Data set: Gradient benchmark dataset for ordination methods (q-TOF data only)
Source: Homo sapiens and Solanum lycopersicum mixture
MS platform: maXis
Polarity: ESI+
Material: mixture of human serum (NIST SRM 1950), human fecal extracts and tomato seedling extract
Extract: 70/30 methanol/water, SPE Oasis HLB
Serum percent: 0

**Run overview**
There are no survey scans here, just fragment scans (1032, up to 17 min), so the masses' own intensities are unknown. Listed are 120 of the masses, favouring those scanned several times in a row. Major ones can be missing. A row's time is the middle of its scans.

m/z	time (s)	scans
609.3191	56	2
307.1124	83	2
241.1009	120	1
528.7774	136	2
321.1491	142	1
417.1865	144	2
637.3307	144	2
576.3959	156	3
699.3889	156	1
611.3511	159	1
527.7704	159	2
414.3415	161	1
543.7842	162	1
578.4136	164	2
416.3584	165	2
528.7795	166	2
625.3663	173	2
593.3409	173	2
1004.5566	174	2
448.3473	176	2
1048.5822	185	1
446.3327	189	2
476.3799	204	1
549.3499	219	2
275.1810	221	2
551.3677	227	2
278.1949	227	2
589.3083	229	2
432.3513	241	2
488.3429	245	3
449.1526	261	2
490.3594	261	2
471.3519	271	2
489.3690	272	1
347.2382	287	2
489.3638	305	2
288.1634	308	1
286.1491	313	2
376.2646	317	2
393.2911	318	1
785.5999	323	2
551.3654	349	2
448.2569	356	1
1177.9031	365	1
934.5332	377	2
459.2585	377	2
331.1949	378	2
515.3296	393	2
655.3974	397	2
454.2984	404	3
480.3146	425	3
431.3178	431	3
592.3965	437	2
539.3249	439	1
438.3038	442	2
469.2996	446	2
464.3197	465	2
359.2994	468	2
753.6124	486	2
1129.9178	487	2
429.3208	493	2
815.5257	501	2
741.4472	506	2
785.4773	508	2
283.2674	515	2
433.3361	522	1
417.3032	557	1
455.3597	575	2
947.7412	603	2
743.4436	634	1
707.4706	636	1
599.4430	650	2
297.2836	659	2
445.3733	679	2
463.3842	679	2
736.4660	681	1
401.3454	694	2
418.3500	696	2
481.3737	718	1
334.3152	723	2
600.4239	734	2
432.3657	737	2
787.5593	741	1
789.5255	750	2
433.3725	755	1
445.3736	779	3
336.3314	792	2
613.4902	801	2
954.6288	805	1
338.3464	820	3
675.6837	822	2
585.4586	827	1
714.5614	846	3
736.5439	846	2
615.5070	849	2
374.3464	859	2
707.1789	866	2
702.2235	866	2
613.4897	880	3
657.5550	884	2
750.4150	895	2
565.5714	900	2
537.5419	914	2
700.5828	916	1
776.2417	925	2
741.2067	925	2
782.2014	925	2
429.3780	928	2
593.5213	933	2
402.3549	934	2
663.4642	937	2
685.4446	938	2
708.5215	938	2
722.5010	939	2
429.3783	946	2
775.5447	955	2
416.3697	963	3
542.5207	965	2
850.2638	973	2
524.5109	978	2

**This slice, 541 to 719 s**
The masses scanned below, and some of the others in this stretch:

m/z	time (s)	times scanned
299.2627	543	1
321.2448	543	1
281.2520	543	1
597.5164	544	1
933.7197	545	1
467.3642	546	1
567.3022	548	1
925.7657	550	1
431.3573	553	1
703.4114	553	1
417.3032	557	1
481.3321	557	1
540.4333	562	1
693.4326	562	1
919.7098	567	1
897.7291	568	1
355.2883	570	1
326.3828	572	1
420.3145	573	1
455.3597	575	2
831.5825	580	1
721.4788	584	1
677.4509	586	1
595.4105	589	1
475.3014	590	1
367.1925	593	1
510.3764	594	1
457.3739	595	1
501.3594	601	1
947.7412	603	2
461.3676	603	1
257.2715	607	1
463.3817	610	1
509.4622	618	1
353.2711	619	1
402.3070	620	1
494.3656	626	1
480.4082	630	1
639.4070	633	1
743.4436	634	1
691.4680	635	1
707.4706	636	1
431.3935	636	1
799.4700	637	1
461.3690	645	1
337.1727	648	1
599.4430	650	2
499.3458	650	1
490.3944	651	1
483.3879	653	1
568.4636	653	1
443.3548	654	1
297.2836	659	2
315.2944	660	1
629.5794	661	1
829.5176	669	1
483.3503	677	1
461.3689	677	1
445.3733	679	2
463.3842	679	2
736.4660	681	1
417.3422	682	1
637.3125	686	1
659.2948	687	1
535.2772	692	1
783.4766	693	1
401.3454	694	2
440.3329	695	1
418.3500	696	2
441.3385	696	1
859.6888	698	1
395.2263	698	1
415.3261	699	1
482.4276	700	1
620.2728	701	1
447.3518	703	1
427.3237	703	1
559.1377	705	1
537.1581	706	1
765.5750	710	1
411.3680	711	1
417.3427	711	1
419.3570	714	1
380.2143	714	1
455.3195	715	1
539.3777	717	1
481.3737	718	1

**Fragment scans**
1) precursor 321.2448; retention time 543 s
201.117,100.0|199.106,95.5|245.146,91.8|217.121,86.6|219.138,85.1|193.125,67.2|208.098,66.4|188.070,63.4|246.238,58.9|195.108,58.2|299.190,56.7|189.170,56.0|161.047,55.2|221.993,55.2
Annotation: Tentative composition C20H33O3+. A better scan would help confirm this.

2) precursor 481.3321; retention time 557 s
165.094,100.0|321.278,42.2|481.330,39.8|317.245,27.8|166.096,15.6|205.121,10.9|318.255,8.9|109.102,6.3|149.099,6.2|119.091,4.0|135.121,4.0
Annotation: Tentative composition C29H46NaO4+. Another ion of the same compound would help confirm this.

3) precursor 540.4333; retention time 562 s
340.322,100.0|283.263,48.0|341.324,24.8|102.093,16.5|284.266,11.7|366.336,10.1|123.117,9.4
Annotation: Ion C31H58NO6+, likely [M+H]+ of C31H57NO6; structure open.
Chance of each structure for C31H57NO6 [M+H]+: CCCCCCCCCCCCCCCC(=O)OCCN1C(C)(C)CC(OC(=O)CCC(=O)O)CC1(C)C (in silico) (23%); something else (77%)
Assigned peaks: 366.336 C23H44NO2+; 340.322 C21H42NO2+; 283.263 C18H35O2+; 123.117 C9H15+

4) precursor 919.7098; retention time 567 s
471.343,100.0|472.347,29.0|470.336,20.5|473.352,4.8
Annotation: Tentative composition C56H96NaO8+. A better scan would help confirm this.

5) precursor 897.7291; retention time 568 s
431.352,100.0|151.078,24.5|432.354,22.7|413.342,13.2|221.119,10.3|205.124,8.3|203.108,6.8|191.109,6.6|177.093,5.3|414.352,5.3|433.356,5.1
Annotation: Tentative composition C56H97O8+.
Assigned peaks: 431.352 C28H47O3+; 413.342 C28H45O2+; 221.119 C13H17O3+; 205.124 C13H17O2+; 203.108 C13H15O2+; 191.109 C12H15O2+; 177.093 C11H13O2+

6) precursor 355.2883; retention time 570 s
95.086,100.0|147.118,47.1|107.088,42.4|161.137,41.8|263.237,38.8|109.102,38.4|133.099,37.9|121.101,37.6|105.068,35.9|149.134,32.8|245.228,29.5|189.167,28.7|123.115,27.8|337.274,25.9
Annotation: The ion is C21H39O4+. A better scan would help confirm this.
Assigned peaks: 337.274 C21H37O3+; 263.237 C18H31O+; 245.228 C18H29+; 149.134 C11H17+; 147.118 C11H15+; 133.099 C10H13+; 123.115 C9H15+; 121.101 C9H13+; 109.102 C8H13+; 105.068 C8H9+; 95.086 C7H11+

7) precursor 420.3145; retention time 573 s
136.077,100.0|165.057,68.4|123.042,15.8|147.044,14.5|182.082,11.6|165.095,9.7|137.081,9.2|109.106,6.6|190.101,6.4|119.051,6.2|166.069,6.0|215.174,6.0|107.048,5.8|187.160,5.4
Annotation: [M+H]+ of C25H41NO4; a weak lead is Tyr-C16:0, CCCCCCCCCCCCCCCC(=O)NC(Cc1ccc(O)cc1)C(=O)O or something close to it.
Chance of each structure for C25H41NO4 [M+H]+: Tyr-C16:0, CCCCCCCCCCCCCCCC(=O)NC(Cc1ccc(O)cc1)C(=O)O (42%); something else (58%)
Assigned peaks: 182.082 C9H12NO3+; 147.044 C9H7O2+; 136.077 C8H10NO+; 123.042 C7H7O2+; 107.048 C7H7O+

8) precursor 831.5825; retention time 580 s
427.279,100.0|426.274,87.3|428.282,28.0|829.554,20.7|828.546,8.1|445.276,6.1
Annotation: Tentative composition C50H80NaO8+. Another ion of the same compound would help confirm this.
Assigned peaks: 427.279 C25H40NaO4+

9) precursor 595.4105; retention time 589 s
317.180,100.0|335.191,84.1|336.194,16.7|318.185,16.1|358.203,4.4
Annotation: Tentative composition C36H60KO4+. Another ion of the same compound would help confirm this. Some main peaks are unassigned, so the spectrum may be mixed.

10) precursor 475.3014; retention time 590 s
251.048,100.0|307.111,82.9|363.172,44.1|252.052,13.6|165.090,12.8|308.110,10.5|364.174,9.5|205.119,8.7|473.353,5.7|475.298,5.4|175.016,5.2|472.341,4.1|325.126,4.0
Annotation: Ion C28H44O4P+, likely [M+H]+ of C28H43O4P; structure open.

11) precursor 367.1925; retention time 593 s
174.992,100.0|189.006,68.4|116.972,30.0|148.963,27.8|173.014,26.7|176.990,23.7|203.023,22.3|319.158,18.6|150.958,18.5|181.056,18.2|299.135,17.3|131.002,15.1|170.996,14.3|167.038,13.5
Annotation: Reads as calcium adduct ion (CaC15H32N2O4Na+).

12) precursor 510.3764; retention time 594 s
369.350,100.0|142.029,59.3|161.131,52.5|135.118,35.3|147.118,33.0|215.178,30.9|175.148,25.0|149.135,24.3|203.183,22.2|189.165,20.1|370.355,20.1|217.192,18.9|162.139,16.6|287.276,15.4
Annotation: Ion C29H53NO4P+, likely [M+H]+ of C29H52NO4P; structure open.
Chance of each structure for C29H52NO4P [M+H]+: CC(C)CCCC(C)C1CCC2C3CC=C4CC(OP(=O)(O)OCCN)CCC4(C)C3CCC12C (22%); CC(C)CCCC(C)C1CCC2C3CC=C4CC(NCCOP(=O)(O)O)CCC4(C)C3CCC12C (in silico) (4%); something else (74%)
Assigned peaks: 369.350 C27H45+; 287.276 C21H35+; 217.192 C16H25+; 215.178 C16H23+; 189.165 C14H21+; 175.148 C13H19+; 161.131 C12H17+; 147.118 C11H15+; 135.118 C10H15+

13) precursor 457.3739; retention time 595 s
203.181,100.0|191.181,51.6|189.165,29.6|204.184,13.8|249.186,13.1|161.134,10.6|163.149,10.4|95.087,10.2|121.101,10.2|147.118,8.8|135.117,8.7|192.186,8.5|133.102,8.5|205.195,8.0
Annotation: [M+H]+ of C30H48O3; a weak lead is Oleanolic acid, CC1(C)CCC2(C(=O)O)CCC3(C)C(=CCC4C5(C)CCC(O)C(C)(C)C5CCC43C)C2C1 or something close to it.
Chance of each structure for C30H48O3 [M+H]+: Oleanolic acid, CC1(C)CCC2(C(=O)O)CCC3(C)C(=CCC4C5(C)CCC(O)C(C)(C)C5CCC43C)C2C1 (11%); Ursolic acid, CC1CCC2(C(=O)O)CCC3(C)C(=CCC4C5(C)CCC(O)C(C)(C)C5CCC43C)C2C1C (11%); Katonic acid, CC1(C(=O)O)CCC2(C)CCC3(C)C(=CCC4C5(C)CCC(O)C(C)(C)C5CCC43C)C2C1 (7%); Ursolic acid (Malol), CC1CC(C(=O)O)C2CCC3(C)C(=CCC4C5(C)CCC(O)C(C)(C)C5CCC43C)C2C1C (5%); Oleanolic Acid (Caryophyllin), CC1(C)CC(C(=O)O)C2CCC3(C)C(=CCC4C5(C)CCC(O)C(C)(C)C5CCC43C)C2C1 (5%); something else (61%)
Assigned peaks: 249.186 C16H25O2+; 205.195 C15H25+; 203.181 C15H23+; 191.181 C14H23+; 189.165 C14H21+; 163.149 C12H19+; 161.134 C12H17+; 147.118 C11H15+; 135.117 C10H15+; 133.102 C10H13+; 121.101 C9H13+; 95.087 C7H11+

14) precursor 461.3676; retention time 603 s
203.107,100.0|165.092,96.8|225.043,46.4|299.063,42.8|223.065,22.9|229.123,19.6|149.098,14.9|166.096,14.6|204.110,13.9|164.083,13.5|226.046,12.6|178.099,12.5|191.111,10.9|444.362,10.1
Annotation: Tentative composition C29H49O4+.
Assigned peaks: 229.123 C15H17O2+; 203.107 C13H15O2+; 165.092 C10H13O2+

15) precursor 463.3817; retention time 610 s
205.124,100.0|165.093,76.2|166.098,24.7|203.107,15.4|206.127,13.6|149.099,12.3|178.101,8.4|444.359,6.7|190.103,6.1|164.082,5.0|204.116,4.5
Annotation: Tentative composition C29H51O4+.

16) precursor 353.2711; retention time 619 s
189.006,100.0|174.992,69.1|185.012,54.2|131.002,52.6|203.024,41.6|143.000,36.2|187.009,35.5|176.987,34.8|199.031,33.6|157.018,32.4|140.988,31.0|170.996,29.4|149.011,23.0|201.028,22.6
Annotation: Tentative composition C21H37O4+. A better scan would help confirm this. Some main peaks are unassigned, so the spectrum may be mixed.

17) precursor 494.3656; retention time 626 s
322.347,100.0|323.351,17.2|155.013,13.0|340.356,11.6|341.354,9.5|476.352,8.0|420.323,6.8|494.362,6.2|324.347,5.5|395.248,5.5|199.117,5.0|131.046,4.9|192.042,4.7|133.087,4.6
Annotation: Tentatively the lipid LPE O-20:1 (C25H52NO6P, [M+H]+). A better scan would help confirm this.
Assigned peaks: 494.362 C25H53NO6P+ precursor; 476.352 C25H51NO5P+; 420.323 C22H47NO4P+; 340.356 C22H46NO+; 322.347 C22H44N+; 192.042 C6H11NO4P+

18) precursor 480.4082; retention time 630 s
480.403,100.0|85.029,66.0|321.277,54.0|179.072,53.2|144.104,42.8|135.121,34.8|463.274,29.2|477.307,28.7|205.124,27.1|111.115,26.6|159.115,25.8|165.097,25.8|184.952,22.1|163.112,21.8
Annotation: Tentative composition C29H54NO4+. A better scan would help confirm this.

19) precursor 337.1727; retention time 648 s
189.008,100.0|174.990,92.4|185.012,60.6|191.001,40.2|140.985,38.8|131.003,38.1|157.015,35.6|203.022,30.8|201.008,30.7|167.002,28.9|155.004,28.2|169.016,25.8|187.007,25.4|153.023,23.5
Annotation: Reads as metal adduct ion. A better scan would help confirm this.

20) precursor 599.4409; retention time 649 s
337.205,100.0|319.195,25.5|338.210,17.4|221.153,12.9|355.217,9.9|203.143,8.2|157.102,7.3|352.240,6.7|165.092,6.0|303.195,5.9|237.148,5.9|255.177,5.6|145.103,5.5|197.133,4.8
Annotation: Tentative composition C36H64KO4+. Another ion of the same compound would help confirm this. Some main peaks are unassigned, so the spectrum may be mixed.

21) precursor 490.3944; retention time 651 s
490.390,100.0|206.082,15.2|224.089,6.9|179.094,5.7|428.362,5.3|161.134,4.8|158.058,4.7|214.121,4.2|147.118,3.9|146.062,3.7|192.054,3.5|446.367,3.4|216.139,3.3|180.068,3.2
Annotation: Tentative composition C30H52NO4+. A better scan would help confirm this.
Assigned peaks: 490.390 C30H52NO4+ precursor; 446.367 C28H48NO3+; 224.089 C11H14NO4+; 216.139 C14H18NO+; 214.121 C14H16NO+; 206.082 C11H12NO3+; 147.118 C11H15+

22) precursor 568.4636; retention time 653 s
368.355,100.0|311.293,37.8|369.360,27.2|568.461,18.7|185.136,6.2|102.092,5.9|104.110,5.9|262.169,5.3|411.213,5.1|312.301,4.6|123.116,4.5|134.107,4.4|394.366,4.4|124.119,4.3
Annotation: Ion C33H62NO6+, likely [M+H]+ of C33H61NO6; structure open.
Chance of each structure for C33H61NO6 [M+H]+: CCCCCCCCCCCCCCCCCC(=O)OCCN1C(C)(C)CC(OC(=O)CCC(=O)O)CC1(C)C (in silico) (22%); something else (78%)
Assigned peaks: 568.461 C33H62NO6+ precursor; 394.366 C25H48NO2+; 368.355 C23H46NO2+; 311.293 C20H39O2+; 123.116 C9H15+; 102.092 C5H12NO+

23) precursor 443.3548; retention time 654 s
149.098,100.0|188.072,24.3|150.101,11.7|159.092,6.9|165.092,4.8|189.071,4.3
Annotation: Tentative composition C29H47O3+. A better scan would help confirm this. Some main peaks are unassigned, so the spectrum may be mixed.

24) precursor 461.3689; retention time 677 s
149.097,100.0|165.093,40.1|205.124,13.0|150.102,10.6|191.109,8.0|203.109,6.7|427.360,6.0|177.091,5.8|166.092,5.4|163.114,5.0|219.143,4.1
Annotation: Ion C29H49O4+, likely [M+H]+ of C29H48O4; structure open.
Chance of each structure for C29H48O4 [M+H]+: 13'-carboxy-alpha-tocopherol, Cc1c(C)c2c(c(C)c1O)CCC(C)(CCCC(C)CCCC(C)CCCC(C)C(=O)O)O2 (14%); Cc1c(C)c2c(c(C)c1O)CC1(OO1)C(C)(CCCC(C)CCCC(C)CCCC(C)C)O2 (8%); CCCC(Oc1c(C)c(C)c2c(c1C)CCC(C)(CCCC(C)CCCC(C)C)O2)C(=O)O (6%); something else (72%)
Assigned peaks: 205.124 C13H17O2+; 203.109 C13H15O2+; 191.109 C12H15O2+; 177.091 C11H13O2+; 165.093 C10H13O2+; 149.097 C10H13O+

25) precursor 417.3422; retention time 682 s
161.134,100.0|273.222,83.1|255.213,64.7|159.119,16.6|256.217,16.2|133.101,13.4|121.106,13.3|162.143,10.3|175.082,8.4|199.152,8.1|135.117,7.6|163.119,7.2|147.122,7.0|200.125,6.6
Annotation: [M+H]+ of C27H44O3; probably Tigogenin, CC1CCC2(OC1)OC1CC3C4CCC5CC(O)CCC5(C)C4CCC3(C)C1C2C or a near isomer.
Chance of each structure for C27H44O3 [M+H]+: Tigogenin, CC1CCC2(OC1)OC1CC3C4CCC5CC(O)CCC5(C)C4CCC3(C)C1C2C (39%); CC1CCC2(OC1)OC1CC3C4CCC5CCC(O)CC5(C)C4CCC3(C)C1C2C (9%); Spirostan-23-ol, CC1COC2(OC3CC4C5CCC6CCCCC6(C)C5CCC4(C)C3C2C)C(O)C1 (5%); CC1CCC2(OC1)OC1CC3C4CCC5CCCCC5(C)C4CC(O)C3(C)C1C2C (5%); something else (42%)
Assigned peaks: 273.222 C19H29O+; 255.213 C19H27+; 161.134 C12H17+; 135.117 C10H15+; 133.101 C10H13+

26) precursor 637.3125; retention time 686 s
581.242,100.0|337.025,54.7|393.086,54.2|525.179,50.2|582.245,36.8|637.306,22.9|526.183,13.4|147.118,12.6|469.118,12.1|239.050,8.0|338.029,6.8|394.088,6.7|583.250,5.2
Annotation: Tentative composition C33H51O8P2+.
Chance of each structure for C33H50O8P2 [M+H]+: CC(C)(C)c1ccc(OP2(=O)OCC3(CO2)COP(=O)(Oc2ccc(C(C)(C)C)cc2C(C)(C)C)OC3)c(C(C)(C)C)c1 (47%); something else (53%)
Assigned peaks: 637.306 C33H51O8P2+ precursor; 581.242 C29H43O8P2+; 525.179 C25H35O8P2+; 469.118 C21H27O8P2+; 393.086 C15H23O8P2+; 147.118 C11H15+

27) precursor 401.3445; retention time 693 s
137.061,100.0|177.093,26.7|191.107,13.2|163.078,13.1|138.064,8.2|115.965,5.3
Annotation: The ion is C27H45O2+. A better scan would help confirm this.
Chance of each structure for C27H44O2 [M+H]+: CC(=CCCC1(C)CCc2cc(O)cc(C)c2O1)CCCC(C)CCCC(C)C (28%); something else (72%)
Assigned peaks: 191.107 C12H15O2+; 177.093 C11H13O2+; 137.061 C8H9O2+

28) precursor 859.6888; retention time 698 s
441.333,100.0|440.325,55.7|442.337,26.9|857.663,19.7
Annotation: Tentative composition C54H92NaO6+.

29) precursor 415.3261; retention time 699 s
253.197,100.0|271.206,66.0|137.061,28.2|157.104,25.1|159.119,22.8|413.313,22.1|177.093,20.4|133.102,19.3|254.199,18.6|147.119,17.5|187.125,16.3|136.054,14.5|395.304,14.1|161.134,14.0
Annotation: [M+H]+ of C27H42O3; probably diosgenin, CC1CCC2(OC1)OC1CC3C4CC=C5CC(O)CCC5(C)C4CCC3(C)C1C2C or a near isomer.
Chance of each structure for C27H42O3 [M+H]+: diosgenin, CC1CCC2(OC1)OC1CC3C4CC=C5CC(O)CCC5(C)C4CCC3(C)C1C2C (24%); Pseudodiosgenin, CC1=C(CCC(C)CO)OC2CC3C4CC=C5CC(O)CCC5(C)C4CCC3(C)C12 (15%); CC1CCC2(OC1)OC1CC3C4CC(O)C5CC=CCC5(C)C4CCC3(C)C1C2C (8%); CC1CCC2(OC1)OC1CC3C4CC=C5CC(O)CCC5(C)C4CCC3C1(C)C2C (5%); something else (48%)
Assigned peaks: 271.206 C19H27O+; 253.197 C19H25+; 177.093 C11H13O2+; 161.134 C12H17+; 137.061 C8H9O2+; 133.102 C10H13+

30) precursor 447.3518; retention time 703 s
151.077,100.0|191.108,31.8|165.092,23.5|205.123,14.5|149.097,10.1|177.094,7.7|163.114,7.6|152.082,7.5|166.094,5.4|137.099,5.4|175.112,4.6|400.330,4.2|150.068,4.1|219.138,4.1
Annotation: [M+H]+ of C28H46O4; a weak lead is 13'-Carboxy-gamma-tocopherol, Cc1c(O)cc2c(c1C)OC(C)(CCCC(C)CCCC(C)CCCC(C)C(=O)O)CC2 or something close to it.
Assigned peaks: 219.138 C14H19O2+; 205.123 C13H17O2+; 191.108 C12H15O2+; 175.112 C12H15O+; 165.092 C10H13O2+; 151.077 C9H11O2+; 149.097 C10H13O+

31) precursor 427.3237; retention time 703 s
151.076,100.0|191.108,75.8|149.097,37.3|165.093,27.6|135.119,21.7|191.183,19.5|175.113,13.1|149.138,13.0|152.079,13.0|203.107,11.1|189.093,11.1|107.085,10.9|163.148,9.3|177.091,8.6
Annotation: Tentative composition C28H43O3+. A better scan would help confirm this.
Chance of each structure for C28H42O3 [M+H]+: 13'-Hydroxy-gamma-tocotrienol, CC(=CCCC(C)=CCCC(C)=CCCC1(C)CCc2cc(O)c(C)c(C)c2O1)CO (14%); something else (86%)
Assigned peaks: 203.107 C13H15O2+; 191.108 C12H15O2+; 177.091 C11H13O2+; 175.113 C12H15O+; 163.148 C12H19+; 151.076 C9H11O2+; 149.097 C10H13O+; 107.085 C8H11+

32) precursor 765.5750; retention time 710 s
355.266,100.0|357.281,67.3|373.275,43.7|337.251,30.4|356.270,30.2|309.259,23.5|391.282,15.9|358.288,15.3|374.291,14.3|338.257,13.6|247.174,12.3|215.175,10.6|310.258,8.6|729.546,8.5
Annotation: Tentative composition C48H77O7+.
Chance of each structure for C48H76O7 [M+H]+: CC(CCC(=O)OC1CCC2(C)C(CCC3C2CC(O)C2(C)C(C(C)CCC(=O)O)CCC32)C1)C1CCC2C3CCC4CC(O)CCC4(C)C3CC(=O)C12C (14%); something else (86%)
Assigned peaks: 729.546 C48H73O5+; 391.282 C24H39O4+; 373.275 C24H37O3+; 357.281 C24H37O2+; 355.266 C24H35O2+; 337.251 C24H33O+; 309.259 C23H33+

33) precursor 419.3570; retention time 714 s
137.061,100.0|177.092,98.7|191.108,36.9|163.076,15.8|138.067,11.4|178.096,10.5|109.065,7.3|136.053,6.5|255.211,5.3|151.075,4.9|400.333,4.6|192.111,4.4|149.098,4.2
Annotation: [M+H]+ of C27H46O3; a weak lead is Cc1cc(O)cc2c1OC(C)(CCCC(C)CCCC(C)CCCC(C)CO)CC2 or something close to it.
Chance of each structure for C27H46O3 [M+H]+: Cc1cc(O)cc2c1OC(C)(CCCC(C)CCCC(C)CCCC(C)CO)CC2 (49%); something else (51%)
Assigned peaks: 191.108 C12H15O2+; 177.092 C11H13O2+; 163.076 C10H11O2+; 151.075 C9H11O2+; 137.061 C8H9O2+; 109.065 C7H9O+

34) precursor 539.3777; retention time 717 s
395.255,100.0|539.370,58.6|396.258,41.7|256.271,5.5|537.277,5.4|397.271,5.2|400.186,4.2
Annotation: Ion C32H52NaO5+, likely [M+Na]+ of C32H52O5; structure open.
Chance of each structure for C32H52O5 [M+Na]+: CCCCCCCC(=O)OC1CCC2(C)C(CCC3C2CC(=O)C2(C)C(C(C)CCC(=O)O)CCC32)C1 (in silico) (15%); something else (85%)
Assigned peaks: 539.370 C32H52NaO5+ precursor; 395.255 C24H36NaO3+

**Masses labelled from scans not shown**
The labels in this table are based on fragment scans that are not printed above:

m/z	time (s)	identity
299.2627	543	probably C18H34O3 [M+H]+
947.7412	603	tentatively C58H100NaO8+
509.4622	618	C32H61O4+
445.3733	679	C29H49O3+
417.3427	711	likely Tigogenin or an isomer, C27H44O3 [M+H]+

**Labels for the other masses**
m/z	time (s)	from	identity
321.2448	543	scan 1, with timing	tentatively C20H33O3+, though it may just be [M+Na]+ of the molecule that gives 299.2627 (C18H34O3)
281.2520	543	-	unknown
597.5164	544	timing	probably [2M+H]+ of the molecule that gives 299.2627 (C18H34O3)
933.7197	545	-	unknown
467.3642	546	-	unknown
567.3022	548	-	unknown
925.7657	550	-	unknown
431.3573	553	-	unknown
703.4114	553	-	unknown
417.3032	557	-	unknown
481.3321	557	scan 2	tentatively C29H46NaO4+
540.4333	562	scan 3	probably C31H57NO6 [M+H]+
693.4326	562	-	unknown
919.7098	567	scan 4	tentatively C56H96NaO8+
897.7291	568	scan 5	tentatively C56H97O8+
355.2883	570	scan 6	probably C21H39O4+
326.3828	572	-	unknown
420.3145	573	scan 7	tentatively Tyr-C16:0 or an isomer, C25H41NO4 [M+H]+
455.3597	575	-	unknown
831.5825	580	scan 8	tentatively C50H80NaO8+
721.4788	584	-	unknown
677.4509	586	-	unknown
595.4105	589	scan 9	tentatively C36H60KO4+ (the spectrum may be mixed)
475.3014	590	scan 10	probably C28H43O4P [M+H]+
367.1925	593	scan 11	probably a calcium adduct ion
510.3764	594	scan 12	probably C29H52NO4P [M+H]+
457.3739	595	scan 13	tentatively Oleanolic acid or an isomer, C30H48O3 [M+H]+
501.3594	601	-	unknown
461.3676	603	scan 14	tentatively C29H49O4+
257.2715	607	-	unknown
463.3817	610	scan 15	tentatively C29H51O4+
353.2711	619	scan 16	tentatively C21H37O4+ (the spectrum may be mixed)
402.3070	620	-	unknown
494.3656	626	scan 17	tentatively LPE O-20:1, C25H52NO6P [M+H]+
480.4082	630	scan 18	tentatively C29H54NO4+
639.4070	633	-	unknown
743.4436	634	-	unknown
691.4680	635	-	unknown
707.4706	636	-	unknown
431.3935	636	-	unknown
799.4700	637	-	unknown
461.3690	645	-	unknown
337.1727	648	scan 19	probably a metal adduct ion
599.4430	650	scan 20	tentatively C36H64KO4+ (the spectrum may be mixed)
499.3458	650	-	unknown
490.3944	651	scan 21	tentatively C30H52NO4+
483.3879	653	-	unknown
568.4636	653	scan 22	probably C33H61NO6 [M+H]+
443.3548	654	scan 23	tentatively C29H47O3+ (the spectrum may be mixed)
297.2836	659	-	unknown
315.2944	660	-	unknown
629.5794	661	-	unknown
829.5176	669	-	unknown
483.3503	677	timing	probably [M+Na]+ of the molecule that gives 461.3689 (C29H48O4)
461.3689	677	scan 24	probably C29H48O4 [M+H]+
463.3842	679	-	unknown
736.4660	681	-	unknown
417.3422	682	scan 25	likely Tigogenin or an isomer, C27H44O3 [M+H]+
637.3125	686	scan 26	tentatively C33H51O8P2+
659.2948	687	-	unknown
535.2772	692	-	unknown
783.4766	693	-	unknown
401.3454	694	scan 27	probably C27H45O2+
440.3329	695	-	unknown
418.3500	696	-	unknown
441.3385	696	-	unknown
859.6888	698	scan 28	tentatively C54H92NaO6+
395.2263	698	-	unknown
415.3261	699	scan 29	likely diosgenin or an isomer, C27H42O3 [M+H]+
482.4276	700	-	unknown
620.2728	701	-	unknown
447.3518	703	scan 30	tentatively 13'-Carboxy-gamma-tocopherol or an isomer, C28H46O4 [M+H]+
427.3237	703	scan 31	tentatively C28H43O3+
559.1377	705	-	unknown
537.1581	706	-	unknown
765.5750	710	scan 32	tentatively C48H77O7+
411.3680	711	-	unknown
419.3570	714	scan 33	tentatively Cc1cc(O)cc2c1OC(C)(CCCC(C)CCCC(C)CCCC(C)CO)CC2 or an isomer, C27H46O3 [M+H]+
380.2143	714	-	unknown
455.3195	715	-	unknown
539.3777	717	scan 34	probably C32H52O5 [M+Na]+
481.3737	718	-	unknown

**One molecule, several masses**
- At 543 s, 2 masses probably come from one molecule, C18H34O3: 299.2627 [M+H]+ and 597.5164 [2M+H]+.
- At 677 s, 2 masses probably come from one molecule, C29H48O4: 461.3689 [M+H]+ and 483.3503 [M+Na]+.